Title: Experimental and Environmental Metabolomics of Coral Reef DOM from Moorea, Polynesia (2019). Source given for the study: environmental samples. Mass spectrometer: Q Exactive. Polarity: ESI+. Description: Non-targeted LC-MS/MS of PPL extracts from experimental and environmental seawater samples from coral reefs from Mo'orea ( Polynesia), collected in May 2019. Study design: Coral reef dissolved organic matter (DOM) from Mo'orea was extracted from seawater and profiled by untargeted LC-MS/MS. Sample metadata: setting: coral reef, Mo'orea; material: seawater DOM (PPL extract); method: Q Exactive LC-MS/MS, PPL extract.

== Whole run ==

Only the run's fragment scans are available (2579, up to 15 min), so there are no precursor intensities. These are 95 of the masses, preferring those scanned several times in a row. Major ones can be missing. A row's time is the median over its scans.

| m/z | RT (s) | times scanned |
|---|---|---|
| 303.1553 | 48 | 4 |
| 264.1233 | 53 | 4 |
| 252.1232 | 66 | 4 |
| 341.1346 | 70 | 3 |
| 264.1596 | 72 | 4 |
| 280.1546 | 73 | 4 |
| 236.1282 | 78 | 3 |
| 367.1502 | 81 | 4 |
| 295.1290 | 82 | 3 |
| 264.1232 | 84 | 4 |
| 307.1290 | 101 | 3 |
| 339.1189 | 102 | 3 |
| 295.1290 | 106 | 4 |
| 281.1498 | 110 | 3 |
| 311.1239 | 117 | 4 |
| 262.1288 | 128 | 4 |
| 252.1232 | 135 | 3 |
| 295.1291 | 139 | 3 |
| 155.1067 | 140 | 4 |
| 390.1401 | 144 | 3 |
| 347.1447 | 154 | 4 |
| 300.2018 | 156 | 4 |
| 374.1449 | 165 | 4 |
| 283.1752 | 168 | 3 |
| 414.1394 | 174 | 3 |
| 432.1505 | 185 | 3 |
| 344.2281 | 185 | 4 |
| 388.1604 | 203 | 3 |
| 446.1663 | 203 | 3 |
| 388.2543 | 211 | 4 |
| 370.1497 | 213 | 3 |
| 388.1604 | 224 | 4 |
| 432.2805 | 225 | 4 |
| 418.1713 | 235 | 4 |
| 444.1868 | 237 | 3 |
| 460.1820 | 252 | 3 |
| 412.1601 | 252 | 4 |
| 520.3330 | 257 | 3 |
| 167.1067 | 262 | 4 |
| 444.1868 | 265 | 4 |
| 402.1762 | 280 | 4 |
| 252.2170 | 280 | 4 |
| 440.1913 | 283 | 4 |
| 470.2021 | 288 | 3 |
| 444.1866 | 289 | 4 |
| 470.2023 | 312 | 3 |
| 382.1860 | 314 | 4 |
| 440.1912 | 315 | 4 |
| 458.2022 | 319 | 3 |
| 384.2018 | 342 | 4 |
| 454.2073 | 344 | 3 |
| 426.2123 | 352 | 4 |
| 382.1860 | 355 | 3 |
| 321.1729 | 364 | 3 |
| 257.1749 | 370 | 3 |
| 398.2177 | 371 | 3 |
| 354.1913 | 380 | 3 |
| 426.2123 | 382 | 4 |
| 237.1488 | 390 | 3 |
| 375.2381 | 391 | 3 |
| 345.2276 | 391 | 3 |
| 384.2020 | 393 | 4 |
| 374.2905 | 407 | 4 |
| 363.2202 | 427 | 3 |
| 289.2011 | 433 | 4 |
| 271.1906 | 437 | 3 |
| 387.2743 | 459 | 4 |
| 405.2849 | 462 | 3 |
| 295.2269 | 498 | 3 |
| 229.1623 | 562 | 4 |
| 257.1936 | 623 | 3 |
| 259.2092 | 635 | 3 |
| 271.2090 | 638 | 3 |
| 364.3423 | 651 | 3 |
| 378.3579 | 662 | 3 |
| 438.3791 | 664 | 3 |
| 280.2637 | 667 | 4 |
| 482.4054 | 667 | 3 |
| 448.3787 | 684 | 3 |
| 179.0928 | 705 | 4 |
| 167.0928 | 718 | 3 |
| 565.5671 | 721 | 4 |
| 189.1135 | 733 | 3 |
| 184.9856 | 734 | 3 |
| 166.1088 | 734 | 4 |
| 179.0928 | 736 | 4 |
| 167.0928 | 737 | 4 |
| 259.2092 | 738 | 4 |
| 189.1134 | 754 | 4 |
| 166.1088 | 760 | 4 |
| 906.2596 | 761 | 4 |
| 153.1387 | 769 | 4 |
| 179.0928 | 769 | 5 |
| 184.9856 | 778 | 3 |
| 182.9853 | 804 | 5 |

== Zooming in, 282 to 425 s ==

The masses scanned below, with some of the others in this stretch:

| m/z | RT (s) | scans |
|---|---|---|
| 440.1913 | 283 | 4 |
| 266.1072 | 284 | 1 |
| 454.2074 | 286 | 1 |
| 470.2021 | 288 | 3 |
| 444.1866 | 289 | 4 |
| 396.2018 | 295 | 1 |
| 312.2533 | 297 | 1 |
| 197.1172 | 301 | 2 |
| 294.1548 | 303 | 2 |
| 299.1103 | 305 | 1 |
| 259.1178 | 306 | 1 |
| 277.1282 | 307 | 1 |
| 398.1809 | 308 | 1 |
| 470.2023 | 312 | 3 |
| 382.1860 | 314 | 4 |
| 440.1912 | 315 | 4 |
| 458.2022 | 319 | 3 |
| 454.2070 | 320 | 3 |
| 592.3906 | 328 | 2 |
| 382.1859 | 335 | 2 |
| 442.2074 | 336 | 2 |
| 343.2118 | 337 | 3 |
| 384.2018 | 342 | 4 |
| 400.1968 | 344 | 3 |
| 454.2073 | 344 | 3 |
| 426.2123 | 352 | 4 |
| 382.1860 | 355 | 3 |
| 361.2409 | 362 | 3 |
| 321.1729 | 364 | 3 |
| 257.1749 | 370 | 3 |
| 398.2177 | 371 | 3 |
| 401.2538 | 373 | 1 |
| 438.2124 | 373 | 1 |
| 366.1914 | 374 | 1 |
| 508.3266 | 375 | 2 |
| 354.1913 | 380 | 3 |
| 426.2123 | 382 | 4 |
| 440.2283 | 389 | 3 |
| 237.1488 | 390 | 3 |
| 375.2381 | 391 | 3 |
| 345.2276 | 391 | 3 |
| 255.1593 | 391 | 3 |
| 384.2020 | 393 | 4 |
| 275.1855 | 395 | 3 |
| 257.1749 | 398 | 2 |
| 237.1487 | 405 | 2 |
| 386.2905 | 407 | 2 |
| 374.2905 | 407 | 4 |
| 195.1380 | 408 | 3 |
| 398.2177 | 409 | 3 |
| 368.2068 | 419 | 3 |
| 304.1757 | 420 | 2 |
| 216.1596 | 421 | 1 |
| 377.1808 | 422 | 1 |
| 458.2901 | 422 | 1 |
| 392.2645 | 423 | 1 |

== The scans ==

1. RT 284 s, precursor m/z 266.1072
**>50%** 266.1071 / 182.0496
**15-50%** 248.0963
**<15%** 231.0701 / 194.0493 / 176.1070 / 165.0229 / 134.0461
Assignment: Likely CSc1nc(NCC=C(C)CO)c2[nH]cnc2n1 (C11H15N5OS, [M+H]+). Confidence 0.80.
Chance of each structure for C11H15N5OS [M+H]+: CSc1nc(NCC=C(C)CO)c2[nH]cnc2n1, p=0.80 | not listed, p=0.20
Fragment ions: 266.1071 C11H16N5OS+ (precursor) | 248.0963 C11H14N5S+ (H2O lost) | 231.0701 C11H11N4S+ (H2O + NH3 lost) | 182.0496 C6H8N5S+ (piece *Nc1nc(SC)nc2nc[nH]c12)

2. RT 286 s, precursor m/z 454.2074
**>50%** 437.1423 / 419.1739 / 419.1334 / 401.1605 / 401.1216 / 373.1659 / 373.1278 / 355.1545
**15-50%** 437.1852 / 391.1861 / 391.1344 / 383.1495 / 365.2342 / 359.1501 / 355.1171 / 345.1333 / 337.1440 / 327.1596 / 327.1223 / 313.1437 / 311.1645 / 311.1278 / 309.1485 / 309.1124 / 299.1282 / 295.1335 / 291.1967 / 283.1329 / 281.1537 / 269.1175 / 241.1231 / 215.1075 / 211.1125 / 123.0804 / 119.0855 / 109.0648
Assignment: C22H32NO9+; most likely C22H28O9 as [M+NH4]+. No structure assigned. Confidence 0.89.
Fragment ions: 401.1605 C22H25O7+ (2 H2O + NH3 lost) | 383.1495 C22H23O6+ | 373.1659 C21H25O6+ | 373.1278 C20H21O7+ | 359.1501 C20H23O6+ | 355.1545 C21H23O5+ | 355.1171 C20H19O6+ | 345.1333 C19H21O6+ | 337.1440 C21H21O4+ | 327.1596 C20H23O4+ | 327.1223 C19H19O5+ | 313.1437 C19H21O4+ | 311.1645 C20H23O3+ | 311.1278 C19H19O4+ | 309.1485 C20H21O3+ | 309.1124 C19H17O4+ | 295.1335 C19H19O3+ | 281.1537 C19H21O2+ | 241.1231 C16H17O2+ | 215.1075 C14H15O2+ | 211.1125 C15H15O+ | 123.0804 C8H11O+ | 119.0855 C9H11+ | 109.0648 C7H9O+

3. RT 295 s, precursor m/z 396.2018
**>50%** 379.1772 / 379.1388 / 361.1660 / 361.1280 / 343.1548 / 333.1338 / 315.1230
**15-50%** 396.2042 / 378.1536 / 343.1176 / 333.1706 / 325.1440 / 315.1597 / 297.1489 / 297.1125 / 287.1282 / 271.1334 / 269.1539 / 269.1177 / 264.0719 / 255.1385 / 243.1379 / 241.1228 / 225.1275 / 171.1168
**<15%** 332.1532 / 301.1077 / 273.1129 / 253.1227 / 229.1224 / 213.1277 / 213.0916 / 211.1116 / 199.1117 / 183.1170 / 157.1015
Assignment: C20H30NO7+; most likely C20H26O7 as [M+NH4]+. No structure assigned. Confidence 0.98.
Fragment ions: 396.2042 C20H30NO7+ (precursor) | 343.1548 C20H23O5+ (2 H2O + NH3 lost) | 333.1706 C19H25O5+ (CH5NO2 lost) | 333.1338 C18H21O6+ | 325.1440 C20H21O4+ | 315.1597 C19H23O4+ | 315.1230 C18H19O5+ | 301.1077 C17H17O5+ | 297.1489 C19H21O3+ | 297.1125 C18H17O4+ | 287.1282 C17H19O4+ | 271.1334 C17H19O3+ | 269.1539 C18H21O2+ | 269.1177 C17H17O3+ | 255.1385 C17H19O2+ | 253.1227 C17H17O2+ | 243.1379 C16H19O2+ (C4H11NO5 lost) | 229.1224 C15H17O2+ (C5H13NO5 lost) | 213.1277 C15H17O+ (C5H13NO6 lost) | 213.0916 C14H13O2+ | 211.1116 C15H15O+ | 199.1117 C14H15O+ (C6H15NO6 lost) | 183.1170 C14H15+ | 171.1168 C13H15+ | 157.1015 C12H13+

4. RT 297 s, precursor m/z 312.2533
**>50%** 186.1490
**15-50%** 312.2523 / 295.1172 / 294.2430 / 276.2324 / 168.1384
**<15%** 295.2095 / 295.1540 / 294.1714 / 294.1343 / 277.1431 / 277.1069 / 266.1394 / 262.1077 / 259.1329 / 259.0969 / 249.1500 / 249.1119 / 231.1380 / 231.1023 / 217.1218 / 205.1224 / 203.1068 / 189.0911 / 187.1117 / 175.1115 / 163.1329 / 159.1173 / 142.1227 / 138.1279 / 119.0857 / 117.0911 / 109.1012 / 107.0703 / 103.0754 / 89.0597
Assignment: C18H34NO3+; most likely C18H33NO3 as [M+H]+. No structure assigned. Confidence 0.77.
Fragment ions: 312.2523 C18H34NO3+ (precursor) | 294.2430 C18H32NO2+ (H2O lost) | 276.2324 C18H30NO+ (2 H2O lost) | 186.1490 C10H20NO2+ (C8H14O lost) | 168.1384 C10H18NO+ (C8H16O2 lost) | 163.1329 C8H19O3+ (C10H15N lost) | 117.0911 C6H13O2+ (C12H21NO lost) | 103.0754 C5H11O2+

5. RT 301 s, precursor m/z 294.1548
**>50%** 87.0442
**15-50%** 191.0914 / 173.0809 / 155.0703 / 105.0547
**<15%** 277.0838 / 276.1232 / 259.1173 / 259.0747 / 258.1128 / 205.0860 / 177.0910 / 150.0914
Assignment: Tentatively 3R-[3R-(3R-Hydroxybutyryloxy)-butyryloxy)buteric acid, CC(O)CC(=O)OC(C)CC(=O)OC(C)CC(=O)O (C12H20O7, [M+NH4]+). Confidence 0.70. Class: Carboxylic acids and derivatives.
Chance of each structure for C12H20O7 [M+NH4]+: 3R-[3R-(3R-Hydroxybutyryloxy)-butyryloxy)buteric acid, CC(O)CC(=O)OC(C)CC(=O)OC(C)CC(=O)O, p=0.70 | not listed, p=0.30
Fragment ions: 259.1173 C12H19O6+ (H2O + NH3 lost) | 191.0914 C8H15O5+ (C4H9NO2 lost) | 173.0809 C8H13O4+ (C4H11NO3 lost) | 155.0703 C8H11O3+ | 105.0547 C4H9O3+ (C8H15NO4 lost) | 87.0442 C4H7O2+

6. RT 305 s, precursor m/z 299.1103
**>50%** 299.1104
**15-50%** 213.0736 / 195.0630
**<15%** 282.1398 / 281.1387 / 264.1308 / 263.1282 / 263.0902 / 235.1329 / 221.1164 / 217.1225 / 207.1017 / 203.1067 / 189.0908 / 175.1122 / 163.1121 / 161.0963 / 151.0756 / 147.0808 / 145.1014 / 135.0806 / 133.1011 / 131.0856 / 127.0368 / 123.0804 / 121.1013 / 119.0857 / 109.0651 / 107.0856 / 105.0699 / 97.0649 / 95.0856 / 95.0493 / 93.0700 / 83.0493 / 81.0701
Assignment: Elutes with scan 5, and together they fit one molecule, C12H20O7, as [M+NH4]+ there and [M+Na]+ here. That would make the ion C12H20NaO7+.
Fragment ions: 299.1104 C12H20NaO7+ (precursor) | 213.0736 C8H14NaO5+ (C4H6O2 lost) | 207.1017 C12H15O3+ | 195.0630 C8H12NaO4+ (C4H8O3 lost) | 163.1121 C11H15O+ | 161.0963 C11H13O+ | 151.0756 C9H11O2+ | 147.0808 C10H11O+ | 145.1014 C11H13+ | 135.0806 C9H11O+ | 133.1011 C10H13+ | 131.0856 C10H11+ | 127.0368 C4H8NaO3+ (C8H12O4 lost) | 123.0804 C8H11O+ (C4H9NaO6 lost) | 121.1013 C9H13+ (C3H7NaO7 lost) | 119.0857 C9H11+ | 109.0651 C7H9O+ (C5H11NaO6 lost) | 107.0856 C8H11+ (C4H9NaO7 lost) | 105.0699 C8H9+ | 97.0649 C6H9O+ | 95.0856 C7H11+ | 95.0493 C6H7O+ | 93.0700 C7H9+ | 83.0493 C5H7O+ | 81.0701 C6H9+

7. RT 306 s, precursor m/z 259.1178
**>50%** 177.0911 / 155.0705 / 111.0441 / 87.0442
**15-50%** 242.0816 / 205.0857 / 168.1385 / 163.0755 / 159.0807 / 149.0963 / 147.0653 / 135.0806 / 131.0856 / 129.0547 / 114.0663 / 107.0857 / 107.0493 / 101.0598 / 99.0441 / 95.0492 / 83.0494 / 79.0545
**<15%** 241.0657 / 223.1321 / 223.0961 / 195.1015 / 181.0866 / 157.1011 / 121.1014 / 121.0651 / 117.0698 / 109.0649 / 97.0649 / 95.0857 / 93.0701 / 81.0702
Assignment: C12H19O6+; most likely C12H18O6 as [M+H]+. No structure assigned. Confidence 0.85.
Fragment ions: 223.0961 C12H15O4+ (2 H2O lost) | 205.0857 C12H13O3+ (3 H2O lost) | 195.1015 C11H15O3+ (CH2O2 + H2O lost) | 181.0866 C10H13O3+ (C2H6O3 lost) | 177.0911 C11H13O2+ | 163.0755 C10H11O2+ | 159.0807 C11H11O+ | 155.0705 C8H11O3+ (C4H8O3 lost) | 149.0963 C10H13O+ (C2H6O5 lost) | 147.0653 C6H11O4+ (C6H8O2 lost) | 135.0806 C9H11O+ (C3H8O5 lost) | 131.0856 C10H11+ | 129.0547 C6H9O3+ (C6H10O3 lost) | 121.1014 C9H13+ (C3H6O6 lost) | 121.0651 C8H9O+ (C4H10O5 lost) | 117.0698 C9H9+ | 111.0441 C6H7O2+ (C6H12O4 lost) | 109.0649 C7H9O+ (C5H10O5 lost) | 107.0857 C8H11+ (C4H8O6 lost) | 107.0493 C7H7O+ (C5H12O5 lost) | 101.0598 C5H9O2+ (C7H10O4 lost) | 99.0441 C5H7O2+ (C7H12O4 lost) | 97.0649 C6H9O+ (C6H10O5 lost) | 95.0857 C7H11+ (C5H8O6 lost) | 95.0492 C6H7O+ (C6H12O5 lost) | 93.0701 C7H9+ (C5H10O6 lost) | 87.0442 C4H7O2+ (C8H12O4 lost) | 83.0494 C5H7O+ (C7H12O5 lost) | 81.0702 C6H9+ (C6H10O6 lost) | 79.0545 C6H7+ (C6H12O6 lost)

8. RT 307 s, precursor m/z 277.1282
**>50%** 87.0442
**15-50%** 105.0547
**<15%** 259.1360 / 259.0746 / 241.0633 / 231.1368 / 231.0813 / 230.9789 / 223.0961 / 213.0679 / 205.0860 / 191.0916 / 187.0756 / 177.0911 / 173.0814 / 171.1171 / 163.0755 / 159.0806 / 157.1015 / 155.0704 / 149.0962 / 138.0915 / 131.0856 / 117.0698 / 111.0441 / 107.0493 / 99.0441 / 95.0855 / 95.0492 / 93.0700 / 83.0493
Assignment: Appears at about the same time as scan 5, and together they fit one molecule, C12H20O7, as [M+NH4]+ there and [M+H]+ here. So this ion is probably C12H21O7+.
Chance of each structure: 3R-[3R-(3R-Hydroxybutyryloxy)-butyryloxy)buteric acid, CC(O)CC(=O)OC(C)CC(=O)OC(C)CC(=O)O as [M+H]+, p=0.43 | CC(O)CC(=O)OCC(O)C(O)COC(=O)CC(C)O as [M+H-H2O]+, p=0.04 | not listed, p=0.53
Fragment ions: 205.0860 C12H13O3+ | 177.0911 C11H13O2+ | 173.0814 C8H13O4+ (C4H8O3 lost) | 163.0755 C10H11O2+ | 159.0806 C11H11O+ | 155.0704 C8H11O3+ (C4H10O4 lost) | 111.0441 C6H7O2+ (C6H14O5 lost) | 105.0547 C4H9O3+ (C8H12O4 lost) | 87.0442 C4H7O2+ (C8H14O5 lost)

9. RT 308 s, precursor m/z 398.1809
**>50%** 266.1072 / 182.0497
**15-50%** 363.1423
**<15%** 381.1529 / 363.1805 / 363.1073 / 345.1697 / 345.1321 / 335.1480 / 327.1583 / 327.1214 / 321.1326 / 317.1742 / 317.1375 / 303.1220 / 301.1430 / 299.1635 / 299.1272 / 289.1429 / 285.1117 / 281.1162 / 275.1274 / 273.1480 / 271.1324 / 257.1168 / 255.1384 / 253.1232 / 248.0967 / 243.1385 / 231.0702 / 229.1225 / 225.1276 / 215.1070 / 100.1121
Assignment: The ion is C19H28NO8+. A better scan would help confirm this. Much of the strong signal is not assigned to this ion.

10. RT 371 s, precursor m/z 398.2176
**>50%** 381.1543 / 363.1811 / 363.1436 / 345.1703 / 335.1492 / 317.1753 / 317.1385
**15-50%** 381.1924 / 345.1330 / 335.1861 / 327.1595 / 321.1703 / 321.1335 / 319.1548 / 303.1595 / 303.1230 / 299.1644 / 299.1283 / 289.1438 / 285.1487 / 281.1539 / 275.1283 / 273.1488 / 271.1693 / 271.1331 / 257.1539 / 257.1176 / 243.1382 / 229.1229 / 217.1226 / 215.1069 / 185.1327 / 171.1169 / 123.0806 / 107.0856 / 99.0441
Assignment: C20H32NO7+; most likely C20H28O7 as [M+NH4]+. No structure assigned. Confidence 0.96.
Fragment ions: 363.1811 C20H27O6+ (H2O + NH3 lost) | 345.1703 C20H25O5+ (2 H2O + NH3 lost) | 335.1861 C19H27O5+ (CH5NO2 lost) | 335.1492 C18H23O6+ | 327.1595 C20H23O4+ | 321.1703 C18H25O5+ (C2H7NO2 lost) | 321.1335 C17H21O6+ | 319.1548 C18H23O5+ | 317.1753 C19H25O4+ | 317.1385 C18H21O5+ | 303.1595 C18H23O4+ | 303.1230 C17H19O5+ | 299.1644 C19H23O3+ | 299.1283 C18H19O4+ | 289.1438 C17H21O4+ | 285.1487 C18H21O3+ | 281.1539 C19H21O2+ | 273.1488 C17H21O3+ | 271.1693 C18H23O2+ | 271.1331 C17H19O3+ | 257.1539 C17H21O2+ | 217.1226 C14H17O2+ (C6H15NO5 lost) | 215.1069 C14H15O2+ | 185.1327 C14H17+ | 171.1169 C13H15+ | 123.0806 C8H11O+ | 107.0856 C8H11+ | 99.0441 C5H7O2+

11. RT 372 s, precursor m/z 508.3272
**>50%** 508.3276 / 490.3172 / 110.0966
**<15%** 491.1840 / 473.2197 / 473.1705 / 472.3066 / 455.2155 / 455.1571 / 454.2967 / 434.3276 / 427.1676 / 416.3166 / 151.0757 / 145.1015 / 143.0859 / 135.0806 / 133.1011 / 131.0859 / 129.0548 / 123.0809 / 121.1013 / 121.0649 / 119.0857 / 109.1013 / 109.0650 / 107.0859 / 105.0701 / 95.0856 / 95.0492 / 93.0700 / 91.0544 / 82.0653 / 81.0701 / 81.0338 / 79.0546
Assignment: The ion is C28H46NO7+. Confidence 1.00.
Fragment ions: 508.3276 C28H46NO7+ (precursor) | 490.3172 C28H44NO6+ (H2O lost) | 472.3066 C28H42NO5+ (2 H2O lost) | 434.3276 C26H44NO4+ (C2H2O3 lost) | 416.3166 C26H42NO3+ (C2H4O4 lost) | 145.1015 C11H13+ | 135.0806 C9H11O+ | 133.1011 C10H13+ | 121.1013 C9H13+ | 119.0857 C9H11+ | 110.0966 C7H12N+ | 109.0650 C7H9O+ | 107.0859 C8H11+ | 105.0701 C8H9+ | 95.0856 C7H11+ | 93.0700 C7H9+ | 91.0544 C7H7+ | 81.0701 C6H9+

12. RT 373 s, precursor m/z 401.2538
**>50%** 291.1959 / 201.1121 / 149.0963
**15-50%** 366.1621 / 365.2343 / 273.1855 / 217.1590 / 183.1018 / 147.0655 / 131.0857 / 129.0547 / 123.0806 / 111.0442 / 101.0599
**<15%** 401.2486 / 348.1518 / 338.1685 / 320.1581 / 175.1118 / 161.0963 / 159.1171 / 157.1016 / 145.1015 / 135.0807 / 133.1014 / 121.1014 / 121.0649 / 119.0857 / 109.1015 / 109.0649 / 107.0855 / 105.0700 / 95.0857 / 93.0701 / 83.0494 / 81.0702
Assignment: The ion is C21H37O7+. Confidence 0.91.
Fragment ions: 291.1959 C18H27O3+ | 273.1855 C18H25O2+ | 217.1590 C15H21O+ | 201.1121 C10H17O4+ | 183.1018 C10H15O3+ | 175.1118 C12H15O+ | 161.0963 C11H13O+ | 159.1171 C12H15+ | 157.1016 C12H13+ | 149.0963 C10H13O+ | 147.0655 C6H11O4+ | 145.1015 C11H13+ | 135.0807 C9H11O+ | 133.1014 C10H13+ | 131.0857 C10H11+ | 129.0547 C6H9O3+ | 123.0806 C8H11O+ | 121.1014 C9H13+ | 121.0649 C8H9O+ | 119.0857 C9H11+ | 111.0442 C6H7O2+ | 109.1015 C8H13+ | 109.0649 C7H9O+ | 107.0855 C8H11+ | 105.0700 C8H9+ | 101.0599 C5H9O2+ | 95.0857 C7H11+ | 93.0701 C7H9+ | 83.0494 C5H7O+ | 81.0702 C6H9+

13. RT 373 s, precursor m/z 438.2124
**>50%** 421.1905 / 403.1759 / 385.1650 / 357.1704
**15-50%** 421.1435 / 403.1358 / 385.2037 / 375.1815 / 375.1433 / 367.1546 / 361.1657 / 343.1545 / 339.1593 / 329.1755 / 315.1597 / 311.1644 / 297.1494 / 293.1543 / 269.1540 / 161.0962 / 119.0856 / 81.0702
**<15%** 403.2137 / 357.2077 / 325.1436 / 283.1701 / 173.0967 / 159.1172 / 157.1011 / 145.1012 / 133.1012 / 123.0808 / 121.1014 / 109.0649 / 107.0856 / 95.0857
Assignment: C22H32NO8+; most likely C22H28O8 as [M+NH4]+. No structure assigned. Confidence 0.97.
Fragment ions: 403.1759 C22H27O7+ (H2O + NH3 lost) | 385.1650 C22H25O6+ (2 H2O + NH3 lost) | 375.1815 C21H27O6+ (CH5NO2 lost) | 375.1433 C20H23O7+ | 367.1546 C22H23O5+ | 361.1657 C20H25O6+ (C2H7NO2 lost) | 357.1704 C21H25O5+ | 343.1545 C20H23O5+ | 339.1593 C21H23O4+ | 329.1755 C20H25O4+ (C2H7NO4 lost) | 325.1436 C20H21O4+ | 315.1597 C19H23O4+ (C3H9NO4 lost) | 311.1644 C20H23O3+ | 297.1494 C19H21O3+ | 293.1543 C20H21O2+ | 283.1701 C19H23O2+ (C3H9NO6 lost) | 269.1540 C18H21O2+ (C4H11NO6 lost) | 173.0967 C12H13O+ | 161.0962 C11H13O+ | 159.1172 C12H15+ | 157.1011 C12H13+ | 145.1012 C11H13+ | 133.1012 C10H13+ | 123.0808 C8H11O+ | 121.1014 C9H13+ | 119.0856 C9H11+ | 109.0649 C7H9O+ | 107.0856 C8H11+ | 95.0857 C7H11+ | 81.0702 C6H9+

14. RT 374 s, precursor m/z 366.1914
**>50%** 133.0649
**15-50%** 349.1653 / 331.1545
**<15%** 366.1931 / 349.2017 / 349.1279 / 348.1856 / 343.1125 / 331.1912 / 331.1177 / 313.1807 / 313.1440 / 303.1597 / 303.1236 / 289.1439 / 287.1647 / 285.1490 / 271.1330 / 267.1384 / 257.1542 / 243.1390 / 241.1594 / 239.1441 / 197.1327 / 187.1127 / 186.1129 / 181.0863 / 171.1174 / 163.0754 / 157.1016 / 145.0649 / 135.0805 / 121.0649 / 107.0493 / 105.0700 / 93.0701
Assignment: C19H28NO6+; most likely C19H24O6 as [M+NH4]+. No structure assigned. Confidence 0.99.
Fragment ions: 366.1931 C19H28NO6+ (precursor) | 349.1653 C19H25O6+ (NH3 lost) | 331.1545 C19H23O5+ (H2O + NH3 lost) | 313.1440 C19H21O4+ (2 H2O + NH3 lost) | 303.1597 C18H23O4+ (CH5NO2 lost) | 285.1490 C18H21O3+ | 257.1542 C17H21O2+ (C2H7NO4 lost) | 186.1129 C9H16NO3+ (C10H12O3 lost) | 181.0863 C10H13O3+ (C9H15NO3 lost) | 163.0754 C10H11O2+ | 145.0649 C10H9O+ | 133.0649 C9H9O+ | 121.0649 C8H9O+ | 105.0700 C8H9+

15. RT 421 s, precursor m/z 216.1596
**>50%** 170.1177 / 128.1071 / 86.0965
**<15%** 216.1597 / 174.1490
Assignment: [M+H]+ of C11H21NO3: Ethyl 3-(N-butylacetamido)propionate, CCCCN(CCC(=O)OCC)C(C)=O. Confidence 0.96. Class: Carboxylic acids and derivatives.
Chance of each structure for C11H21NO3 [M+H]+: Ethyl 3-(N-butylacetamido)propionate, CCCCN(CCC(=O)OCC)C(C)=O, p=0.96 | not listed, p=0.04
Fragment ions: 216.1597 C11H22NO3+ (precursor) | 174.1490 C9H20NO2+ (C2H2O lost) | 170.1177 C9H16NO2+ (C2H6O lost) | 128.1071 C7H14NO+ (piece *CN(CCCC)C(C)=O) | 86.0965 C5H12N+ (C6H10O3 lost)

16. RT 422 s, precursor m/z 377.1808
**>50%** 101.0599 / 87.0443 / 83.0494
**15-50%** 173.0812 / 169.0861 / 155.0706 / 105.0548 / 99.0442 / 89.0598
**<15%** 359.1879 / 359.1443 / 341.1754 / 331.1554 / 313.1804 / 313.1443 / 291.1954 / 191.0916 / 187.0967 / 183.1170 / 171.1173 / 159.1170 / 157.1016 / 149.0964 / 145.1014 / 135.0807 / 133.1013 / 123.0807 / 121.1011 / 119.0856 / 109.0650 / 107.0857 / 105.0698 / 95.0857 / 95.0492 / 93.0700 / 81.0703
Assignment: C17H29O9+; most likely C17H28O9 as [M+H]+. No structure assigned. Confidence 0.95.
Fragment ions: 191.0916 C8H15O5+ (C9H14O4 lost) | 187.0967 C9H15O4+ (C8H14O5 lost) | 183.1170 C14H15+ | 173.0812 C8H13O4+ | 171.1173 C13H15+ | 169.0861 C9H13O3+ | 159.1170 C12H15+ | 157.1016 C12H13+ | 155.0706 C8H11O3+ | 149.0964 C10H13O+ | 145.1014 C11H13+ | 135.0807 C9H11O+ | 133.1013 C10H13+ | 123.0807 C8H11O+ | 121.1011 C9H13+ | 119.0856 C9H11+ | 109.0650 C7H9O+ | 107.0857 C8H11+ | 105.0698 C8H9+ | 105.0548 C4H9O3+ | 101.0599 C5H9O2+ | 99.0442 C5H7O2+ | 95.0857 C7H11+ | 95.0492 C6H7O+ | 93.0700 C7H9+ | 89.0598 C4H9O2+ | 87.0443 C4H7O2+ | 83.0494 C5H7O+ | 81.0703 C6H9+

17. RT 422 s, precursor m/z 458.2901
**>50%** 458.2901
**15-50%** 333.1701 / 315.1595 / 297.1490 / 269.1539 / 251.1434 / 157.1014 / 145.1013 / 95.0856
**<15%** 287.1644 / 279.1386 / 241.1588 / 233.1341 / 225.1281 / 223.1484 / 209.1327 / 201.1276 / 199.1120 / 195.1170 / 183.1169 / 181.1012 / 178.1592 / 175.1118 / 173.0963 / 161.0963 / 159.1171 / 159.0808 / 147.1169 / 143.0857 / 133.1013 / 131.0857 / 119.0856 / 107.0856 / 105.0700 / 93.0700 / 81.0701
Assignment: The ion is C27H40NO5+. Confidence 0.97.
Fragment ions: 458.2901 C27H40NO5+ (precursor) | 333.1701 C19H25O5+ (C8H15N lost) | 315.1595 C19H23O4+ (C8H17NO lost) | 297.1490 C19H21O3+ (C8H19NO2 lost) | 287.1644 C18H23O3+ (C9H17NO2 lost) | 269.1539 C18H21O2+ (C9H19NO3 lost) | 251.1434 C18H19O+ | 241.1588 C17H21O+ | 225.1281 C16H17O+ | 223.1484 C17H19+ | 209.1327 C16H17+ | 201.1276 C14H17O+ | 199.1120 C14H15O+ | 195.1170 C15H15+ | 183.1169 C14H15+ | 181.1012 C14H13+ | 178.1592 C12H20N+ | 175.1118 C12H15O+ | 173.0963 C12H13O+ | 161.0963 C11H13O+ | 159.1171 C12H15+ | 159.0808 C11H11O+ | 157.1014 C12H13+ | 147.1169 C11H15+ | 145.1013 C11H13+ | 143.0857 C11H11+ | 133.1013 C10H13+ | 131.0857 C10H11+ | 119.0856 C9H11+ | 107.0856 C8H11+ | 105.0700 C8H9+ | 95.0856 C7H11+ | 93.0700 C7H9+ | 81.0701 C6H9+

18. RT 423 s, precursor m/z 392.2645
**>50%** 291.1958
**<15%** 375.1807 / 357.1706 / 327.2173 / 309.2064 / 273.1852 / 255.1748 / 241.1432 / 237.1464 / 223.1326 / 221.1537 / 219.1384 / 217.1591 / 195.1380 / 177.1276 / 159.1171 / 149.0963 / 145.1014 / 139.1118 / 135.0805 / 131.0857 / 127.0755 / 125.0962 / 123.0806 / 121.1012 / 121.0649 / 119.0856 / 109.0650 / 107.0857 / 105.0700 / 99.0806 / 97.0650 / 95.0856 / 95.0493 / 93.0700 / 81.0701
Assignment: C19H38NO7+; most likely C19H34O7 as [M+NH4]+. No structure assigned. Confidence 0.99.
Fragment ions: 327.2173 C18H31O5+ | 309.2064 C18H29O4+ | 291.1958 C18H27O3+ | 273.1852 C18H25O2+ | 195.1380 C12H19O2+ | 177.1276 C12H17O+ | 159.1171 C12H15+ | 149.0963 C10H13O+ | 127.0755 C7H11O2+ | 125.0962 C8H13O+ | 123.0806 C8H11O+ | 121.1012 C9H13+ | 121.0649 C8H9O+ | 109.0650 C7H9O+ | 99.0806 C6H11O+ | 95.0856 C7H11+ | 93.0700 C7H9+ | 81.0701 C6H9+

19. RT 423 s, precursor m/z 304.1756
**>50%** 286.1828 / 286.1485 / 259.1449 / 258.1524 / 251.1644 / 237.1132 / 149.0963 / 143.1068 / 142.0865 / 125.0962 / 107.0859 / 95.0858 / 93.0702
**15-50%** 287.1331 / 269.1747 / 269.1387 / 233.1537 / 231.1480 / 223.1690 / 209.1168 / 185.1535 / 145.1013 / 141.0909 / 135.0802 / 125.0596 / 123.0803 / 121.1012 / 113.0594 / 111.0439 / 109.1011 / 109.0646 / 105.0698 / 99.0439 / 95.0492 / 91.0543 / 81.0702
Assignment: The ion is C14H26NO6+. A better scan would help confirm this. Confidence 0.98.
Fragment ions: 269.1387 C14H21O5+ (H2O + NH3 lost) | 237.1132 C13H17O4+ | 209.1168 C12H17O3+ | 185.1535 C11H21O2+ (C3H5NO4 lost) | 149.0963 C10H13O+ | 145.1013 C11H13+ | 143.1068 C8H15O2+ (C6H11NO4 lost) | 141.0909 C8H13O2+ (C6H13NO4 lost) | 135.0802 C9H11O+ | 125.0962 C8H13O+ (C6H13NO5 lost) | 125.0596 C7H9O2+ (C7H17NO4 lost) | 123.0803 C8H11O+ (C6H15NO5 lost) | 121.1012 C9H13+ (C5H13NO6 lost) | 113.0594 C6H9O2+ (C8H17NO4 lost) | 111.0439 C6H7O2+ (C8H19NO4 lost) | 109.1011 C8H13+ (C6H13NO6 lost) | 109.0646 C7H9O+ (C7H17NO5 lost) | 107.0859 C8H11+ (C6H15NO6 lost) | 105.0698 C8H9+ | 99.0439 C5H7O2+ | 95.0858 C7H11+ | 95.0492 C6H7O+ | 93.0702 C7H9+ | 91.0543 C7H7+ | 81.0702 C6H9+

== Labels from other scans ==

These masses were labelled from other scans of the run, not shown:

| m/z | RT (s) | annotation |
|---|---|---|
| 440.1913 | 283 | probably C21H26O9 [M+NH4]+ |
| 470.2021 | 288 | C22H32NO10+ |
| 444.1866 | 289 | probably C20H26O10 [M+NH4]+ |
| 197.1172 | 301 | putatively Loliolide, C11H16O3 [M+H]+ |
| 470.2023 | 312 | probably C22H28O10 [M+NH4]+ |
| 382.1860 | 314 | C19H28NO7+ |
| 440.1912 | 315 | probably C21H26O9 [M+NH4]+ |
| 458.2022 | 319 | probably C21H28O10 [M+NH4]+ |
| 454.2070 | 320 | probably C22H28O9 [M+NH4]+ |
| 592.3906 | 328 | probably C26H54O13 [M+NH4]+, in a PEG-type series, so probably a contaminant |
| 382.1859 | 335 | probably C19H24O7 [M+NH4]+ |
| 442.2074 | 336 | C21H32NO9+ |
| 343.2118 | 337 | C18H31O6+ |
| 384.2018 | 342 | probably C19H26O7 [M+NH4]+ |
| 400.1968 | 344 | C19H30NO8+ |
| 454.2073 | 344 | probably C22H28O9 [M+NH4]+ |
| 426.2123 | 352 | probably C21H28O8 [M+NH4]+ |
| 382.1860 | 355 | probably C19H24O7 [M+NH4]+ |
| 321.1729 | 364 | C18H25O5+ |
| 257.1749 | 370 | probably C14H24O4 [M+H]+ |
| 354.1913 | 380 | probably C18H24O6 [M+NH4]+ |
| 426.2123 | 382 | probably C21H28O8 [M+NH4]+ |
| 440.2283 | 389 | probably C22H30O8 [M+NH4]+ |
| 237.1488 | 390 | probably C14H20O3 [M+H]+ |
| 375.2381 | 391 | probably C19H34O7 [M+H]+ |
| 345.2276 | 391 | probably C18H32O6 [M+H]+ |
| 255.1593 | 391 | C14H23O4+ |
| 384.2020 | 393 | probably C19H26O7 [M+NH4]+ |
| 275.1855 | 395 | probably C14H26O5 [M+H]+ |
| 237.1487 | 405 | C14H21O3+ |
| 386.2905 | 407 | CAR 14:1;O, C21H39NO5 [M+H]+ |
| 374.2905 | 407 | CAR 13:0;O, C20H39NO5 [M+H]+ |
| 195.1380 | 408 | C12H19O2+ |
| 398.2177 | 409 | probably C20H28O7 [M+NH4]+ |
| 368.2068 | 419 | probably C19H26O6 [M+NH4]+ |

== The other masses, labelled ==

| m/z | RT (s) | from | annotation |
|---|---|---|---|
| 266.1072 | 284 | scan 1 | likely CSc1nc(NCC=C(C)CO)c2[nH]cnc2n1, C11H15N5OS [M+H]+ |
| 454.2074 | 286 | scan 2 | probably C22H28O9 [M+NH4]+ |
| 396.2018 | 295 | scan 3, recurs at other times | probably C20H26O7 [M+NH4]+ (perhaps background, or a peak's tail) |
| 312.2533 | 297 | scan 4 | probably C18H33NO3 [M+H]+ |
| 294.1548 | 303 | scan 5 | tentatively 3R-[3R-(3R-Hydroxybutyryloxy)-butyryloxy)buteric acid, C12H20O7 [M+NH4]+ |
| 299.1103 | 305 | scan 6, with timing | probably [M+Na]+ of the molecule that gives 294.1548 (C12H20O7) |
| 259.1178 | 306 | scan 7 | probably C12H18O6 [M+H]+ |
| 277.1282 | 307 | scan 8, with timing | probably [M+H]+ of the molecule that gives 294.1548 (C12H20O7) |
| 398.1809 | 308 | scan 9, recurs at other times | probably C19H28NO8+ (the spectrum may be mixed) (perhaps background, or a peak's tail) |
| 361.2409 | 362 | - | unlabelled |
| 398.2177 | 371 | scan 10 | probably C20H28O7 [M+NH4]+ |
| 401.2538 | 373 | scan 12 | C21H37O7+ |
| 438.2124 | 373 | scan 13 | probably C22H28O8 [M+NH4]+ |
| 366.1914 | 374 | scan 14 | probably C19H24O6 [M+NH4]+ |
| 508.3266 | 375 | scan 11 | C28H46NO7+ |
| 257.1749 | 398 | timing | probably [M+H-H2O]+ of the molecule that gives 275.1855 (C14H26O5) |
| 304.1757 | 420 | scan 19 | probably C14H26NO6+ |
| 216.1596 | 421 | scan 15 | Ethyl 3-(N-butylacetamido)propionate, C11H21NO3 [M+H]+ |
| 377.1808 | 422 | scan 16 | probably C17H28O9 [M+H]+ |
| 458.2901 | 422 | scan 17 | C27H40NO5+ |
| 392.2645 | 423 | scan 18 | probably C19H34O7 [M+NH4]+ |

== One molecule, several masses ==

- At 303 s, 3 masses probably come from one molecule, tentatively 3R-[3R-(3R-Hydroxybutyryloxy)-butyryloxy)buteric acid (C12H20O7): 294.1548 [M+NH4]+, 277.1282 [M+H]+ and 299.1103 [M+Na]+.
- At 395 s, 2 masses probably come from one molecule, C14H26O5: 275.1855 [M+H]+ and 257.1749 [M+H-H2O]+.